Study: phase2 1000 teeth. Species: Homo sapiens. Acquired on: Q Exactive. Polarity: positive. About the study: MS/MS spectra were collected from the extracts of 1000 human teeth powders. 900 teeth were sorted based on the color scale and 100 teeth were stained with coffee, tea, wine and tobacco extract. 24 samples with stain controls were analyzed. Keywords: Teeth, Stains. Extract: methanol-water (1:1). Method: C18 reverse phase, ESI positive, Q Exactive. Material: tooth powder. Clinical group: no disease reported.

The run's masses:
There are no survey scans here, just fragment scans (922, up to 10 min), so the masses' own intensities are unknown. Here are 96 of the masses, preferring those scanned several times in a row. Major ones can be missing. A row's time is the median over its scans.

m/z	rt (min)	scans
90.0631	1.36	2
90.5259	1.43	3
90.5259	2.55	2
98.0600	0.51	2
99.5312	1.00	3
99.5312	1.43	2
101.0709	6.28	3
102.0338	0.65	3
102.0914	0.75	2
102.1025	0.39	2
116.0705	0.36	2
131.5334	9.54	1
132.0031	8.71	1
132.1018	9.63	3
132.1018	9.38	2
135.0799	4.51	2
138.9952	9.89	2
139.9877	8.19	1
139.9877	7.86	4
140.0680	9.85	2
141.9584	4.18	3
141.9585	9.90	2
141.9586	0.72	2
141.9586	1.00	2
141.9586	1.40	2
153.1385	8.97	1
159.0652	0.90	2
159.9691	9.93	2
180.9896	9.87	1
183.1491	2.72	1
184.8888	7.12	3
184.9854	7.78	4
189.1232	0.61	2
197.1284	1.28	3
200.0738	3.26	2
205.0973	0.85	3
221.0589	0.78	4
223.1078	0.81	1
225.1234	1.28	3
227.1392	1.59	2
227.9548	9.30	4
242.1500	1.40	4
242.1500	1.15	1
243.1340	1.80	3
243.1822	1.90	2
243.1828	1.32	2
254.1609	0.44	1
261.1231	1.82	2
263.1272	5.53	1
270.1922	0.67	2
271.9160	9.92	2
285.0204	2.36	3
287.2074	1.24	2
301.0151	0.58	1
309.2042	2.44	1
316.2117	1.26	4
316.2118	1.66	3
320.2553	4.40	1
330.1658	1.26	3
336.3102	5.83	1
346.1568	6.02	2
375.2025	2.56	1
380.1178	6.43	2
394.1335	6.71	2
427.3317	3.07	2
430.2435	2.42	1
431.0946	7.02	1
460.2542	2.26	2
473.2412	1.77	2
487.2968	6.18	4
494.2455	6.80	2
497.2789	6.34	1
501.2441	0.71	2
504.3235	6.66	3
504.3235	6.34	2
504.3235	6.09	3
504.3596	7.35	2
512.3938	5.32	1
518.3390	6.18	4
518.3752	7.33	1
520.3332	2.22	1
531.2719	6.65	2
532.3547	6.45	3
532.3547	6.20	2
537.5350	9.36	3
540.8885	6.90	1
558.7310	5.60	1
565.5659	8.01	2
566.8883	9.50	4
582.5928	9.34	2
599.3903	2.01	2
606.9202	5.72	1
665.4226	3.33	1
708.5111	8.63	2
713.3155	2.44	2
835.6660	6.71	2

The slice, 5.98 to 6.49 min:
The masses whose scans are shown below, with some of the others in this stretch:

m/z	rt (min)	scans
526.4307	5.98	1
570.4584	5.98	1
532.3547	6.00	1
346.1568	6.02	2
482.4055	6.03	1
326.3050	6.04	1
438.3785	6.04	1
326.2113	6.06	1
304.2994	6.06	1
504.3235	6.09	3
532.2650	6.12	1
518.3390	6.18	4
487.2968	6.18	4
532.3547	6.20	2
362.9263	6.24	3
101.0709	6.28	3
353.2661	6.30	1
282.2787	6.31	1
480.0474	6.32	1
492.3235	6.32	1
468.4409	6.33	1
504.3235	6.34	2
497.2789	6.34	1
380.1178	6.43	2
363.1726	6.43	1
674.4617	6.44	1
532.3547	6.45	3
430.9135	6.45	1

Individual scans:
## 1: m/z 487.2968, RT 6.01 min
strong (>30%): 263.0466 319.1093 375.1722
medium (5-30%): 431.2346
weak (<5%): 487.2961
[M+H]+ of C29H43O4P; best candidate, uncertain: CC(C)(C)c1cc2c(c(C(C)(C)C)c1)OP(=O)(O)Oc1c(cc(C(C)(C)C)cc1C(C)(C)C)C2. Class: Organic phosphoric acids and derivatives.
Chance of each structure for C29H43O4P [M+H]+:
CC(C)(C)c1cc2c(c(C(C)(C)C)c1)OP(=O)(O)Oc1c(cc(C(C)(C)C)cc1C(C)(C)C)C2 54%
CC(C)(C)c1ccc2c(C(C)(C)C)c1Cc1c(C(C)(C)C)ccc(c1C(C)(C)C)OP(=O)(O)O2 4%
COP1(=O)Oc2c(cc(C(C)(C)C)cc2C(C)(C)C)-c2cc(C(C)(C)C)cc(C(C)(C)C)c2O1 4%
CC(C)(C)c1cc2c(c(C(C)(C)C)c1)Cc1c(cc(C(C)(C)C)cc1C(C)(C)C)OP(=O)(O)O2 4%
other 34%
Fragment ions:
487.2961 C29H44O4P+ precursor
431.2346 C25H36O4P+ loss of C4H8
375.1722 C21H28O4P+ loss of C8H16
319.1093 C17H20O4P+ loss of C12H24
263.0466 C13H12O4P+

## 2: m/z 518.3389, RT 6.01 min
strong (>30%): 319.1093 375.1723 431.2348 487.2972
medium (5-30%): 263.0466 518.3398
Precursor loses CH5N to 487.2972. Tentative formulas, best first: C30H49NO4P+, score 0.34. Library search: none.

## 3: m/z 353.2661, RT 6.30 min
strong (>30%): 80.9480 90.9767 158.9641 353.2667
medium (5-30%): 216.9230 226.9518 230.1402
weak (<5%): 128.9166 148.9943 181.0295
Composition C19H38NaO4+; not identified further. A better scan would help confirm this. Some main peaks are unassigned, so the spectrum may be mixed.

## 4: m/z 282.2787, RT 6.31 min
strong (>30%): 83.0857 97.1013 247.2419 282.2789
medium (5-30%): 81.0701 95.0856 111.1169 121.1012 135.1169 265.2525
Tentatively the lipid FA 18:1 amide (C18H35NO, [M+H]+).
Fragment ions:
282.2789 C18H36NO+ precursor
265.2525 C18H33O+ loss of NH3
247.2419 C18H31+ loss of H2O + NH3
135.1169 C10H15+
121.1012 C9H13+
111.1169 C8H15+ loss of C10H21NO
97.1013 C7H13+ loss of C11H23NO
95.0856 C7H11+ loss of C11H25NO
83.0857 C6H11+ loss of C12H25NO
81.0701 C6H9+

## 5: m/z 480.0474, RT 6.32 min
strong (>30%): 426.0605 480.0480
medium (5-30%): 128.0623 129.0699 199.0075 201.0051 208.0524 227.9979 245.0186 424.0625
Reads as metal adduct ion.

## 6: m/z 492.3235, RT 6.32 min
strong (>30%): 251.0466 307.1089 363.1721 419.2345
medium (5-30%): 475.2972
[M+NH4]+ of C28H43O4P; best candidate, uncertain: bis(2,4-ditert-butylphenyl) hydrogen phosphate, CC(C)(C)c1ccc(OP(=O)(O)Oc2ccc(C(C)(C)C)cc2C(C)(C)C)c(C(C)(C)C)c1. Class: Organic phosphoric acids and derivatives.
Chance of each structure for C28H43O4P [M+NH4]+:
bis(2,4-ditert-butylphenyl) hydrogen phosphate, CC(C)(C)c1ccc(OP(=O)(O)Oc2ccc(C(C)(C)C)cc2C(C)(C)C)c(C(C)(C)C)c1 64%
bis(2,6-ditert-butylphenyl) hydrogen phosphate, CC(C)(C)c1cccc(C(C)(C)C)c1OP(=O)(O)Oc1c(C(C)(C)C)cccc1C(C)(C)C 4%
bis(3,5-ditert-butylphenyl) hydrogen phosphate, CC(C)(C)c1cc(OP(=O)(O)Oc2cc(C(C)(C)C)cc(C(C)(C)C)c2)cc(C(C)(C)C)c1 3%
other 29%
Fragment ions:
475.2972 C28H44O4P+ loss of NH3
419.2345 C24H36O4P+ loss of C4H11N
363.1721 C20H28O4P+ loss of C8H19N
307.1089 C16H20O4P+ loss of C12H27N
251.0466 C12H12O4P+

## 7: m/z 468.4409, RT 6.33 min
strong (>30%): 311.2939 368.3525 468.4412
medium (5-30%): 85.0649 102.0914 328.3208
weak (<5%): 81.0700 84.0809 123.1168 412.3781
Likely CCCCCCCCCCCCCCCCCC(=O)OCCN1C(C)(C)CC(O)CC1(C)C or a close isomer (C29H57NO3, [M+H]+). Class: Fatty Acyls.
Fragment ions:
468.4412 C29H58NO3+ precursor
368.3525 C23H46NO2+ loss of C6H12O
328.3208 C20H42NO2+ loss of C9H16O
311.2939 C20H39O2+ loss of C9H19NO
123.1168 C9H15+
102.0914 C5H12NO+
85.0649 C5H9O+
84.0809 C5H10N+
81.0700 C6H9+

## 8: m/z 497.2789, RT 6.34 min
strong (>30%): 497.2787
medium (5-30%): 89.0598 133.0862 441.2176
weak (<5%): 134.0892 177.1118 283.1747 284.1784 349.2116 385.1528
Elutes with scan 6, and together they fit one molecule, C28H43O4P, as [M+NH4]+ there and [M+Na]+ here. The ion is then C28H43NaO4P+.

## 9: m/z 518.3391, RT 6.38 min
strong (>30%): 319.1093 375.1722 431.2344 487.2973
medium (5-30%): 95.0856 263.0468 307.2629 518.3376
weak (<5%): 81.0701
Precursor loses CH5N to 487.2973. Small ions: 95.0856 C7H11+. Tentative formulas, best first: C30H49NO4P+, score 0.35. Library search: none.

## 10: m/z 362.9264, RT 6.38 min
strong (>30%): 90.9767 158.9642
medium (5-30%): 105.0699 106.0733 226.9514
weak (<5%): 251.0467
Reads as salt cluster ion.

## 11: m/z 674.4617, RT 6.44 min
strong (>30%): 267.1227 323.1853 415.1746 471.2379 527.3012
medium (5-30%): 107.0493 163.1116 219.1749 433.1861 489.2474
[M+NH4]+ of C39H60O8, probably CC(C)(C)c1cc(CCC(=O)OCC(CO)(CO)COC(=O)CCc2cc(C(C)(C)C)c(O)c(C(C)(C)C)c2)cc(C(C)(C)C)c1O. Class: Benzene and substituted derivatives.
Chance of each structure for C39H60O8 [M+NH4]+:
CC(C)(C)c1cc(CCC(=O)OCC(CO)(CO)COC(=O)CCc2cc(C(C)(C)C)c(O)c(C(C)(C)C)c2)cc(C(C)(C)C)c1O 77%
other 23%
Fragment ions:
489.2474 C27H37O8+ loss of C12H27N
433.1861 C23H29O8+
323.1853 C18H27O5+
267.1227 C14H19O5+
219.1749 C15H23O+
163.1116 C11H15O+
107.0493 C7H7O+ hydroxybenzyl

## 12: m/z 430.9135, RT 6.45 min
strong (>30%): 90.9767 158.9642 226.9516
Reads as salt cluster ion.

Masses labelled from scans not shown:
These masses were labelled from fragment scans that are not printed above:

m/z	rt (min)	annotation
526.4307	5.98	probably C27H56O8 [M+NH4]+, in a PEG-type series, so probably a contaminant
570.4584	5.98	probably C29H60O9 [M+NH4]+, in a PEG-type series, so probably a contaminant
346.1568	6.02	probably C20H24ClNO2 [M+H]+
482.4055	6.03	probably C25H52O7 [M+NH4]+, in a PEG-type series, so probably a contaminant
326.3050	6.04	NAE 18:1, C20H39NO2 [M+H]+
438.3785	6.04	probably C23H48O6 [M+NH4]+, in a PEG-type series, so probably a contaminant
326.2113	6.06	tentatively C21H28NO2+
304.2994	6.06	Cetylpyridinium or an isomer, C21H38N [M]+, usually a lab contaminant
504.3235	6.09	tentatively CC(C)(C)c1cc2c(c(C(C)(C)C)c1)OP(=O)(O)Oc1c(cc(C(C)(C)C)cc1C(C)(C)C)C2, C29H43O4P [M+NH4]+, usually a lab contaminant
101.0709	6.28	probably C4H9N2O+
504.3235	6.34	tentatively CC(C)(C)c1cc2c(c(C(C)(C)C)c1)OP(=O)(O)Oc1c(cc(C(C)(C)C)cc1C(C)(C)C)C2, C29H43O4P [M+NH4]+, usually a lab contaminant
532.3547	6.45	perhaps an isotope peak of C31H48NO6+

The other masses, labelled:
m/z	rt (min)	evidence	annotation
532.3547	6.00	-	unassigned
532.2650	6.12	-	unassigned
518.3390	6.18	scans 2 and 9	unassigned
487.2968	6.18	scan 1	tentatively CC(C)(C)c1cc2c(c(C(C)(C)C)c1)OP(=O)(O)Oc1c(cc(C(C)(C)C)cc1C(C)(C)C)C2, C29H43O4P [M+H]+, usually a lab contaminant
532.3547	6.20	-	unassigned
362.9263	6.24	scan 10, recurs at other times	probably a salt cluster ion (perhaps background, or a peak's tail)
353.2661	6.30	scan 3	probably C19H38NaO4+ (the spectrum may be mixed)
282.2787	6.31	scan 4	tentatively FA 18:1 amide, C18H35NO [M+H]+, usually a lab contaminant
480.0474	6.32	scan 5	probably a metal adduct ion
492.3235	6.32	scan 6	tentatively bis(2,4-ditert-butylphenyl) hydrogen phosphate, C28H43O4P [M+NH4]+, usually a lab contaminant
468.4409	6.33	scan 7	likely CCCCCCCCCCCCCCCCCC(=O)OCCN1C(C)(C)CC(O)CC1(C)C or an isomer, C29H57NO3 [M+H]+, usually a lab contaminant
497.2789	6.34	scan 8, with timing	probably [M+Na]+ of the molecule that gives 492.3235 (C28H43O4P), usually a lab contaminant
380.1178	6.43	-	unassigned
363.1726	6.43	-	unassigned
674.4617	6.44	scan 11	likely CC(C)(C)c1cc(CCC(=O)OCC(CO)(CO)COC(=O)CCc2cc(C(C)(C)C)c(O)c(C(C)(C)C)c2)cc(C(C)(C)C)c1O, C39H60O8 [M+NH4]+, usually a lab contaminant
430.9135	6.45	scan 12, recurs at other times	probably a salt cluster ion (perhaps background, or a peak's tail)

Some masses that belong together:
- At 6.32 min, 2 masses probably come from one molecule, tentatively bis(2,4-ditert-butylphenyl) hydrogen phosphate (C28H43O4P), usually a lab contaminant: 492.3235 [M+NH4]+ and 497.2789 [M+Na]+.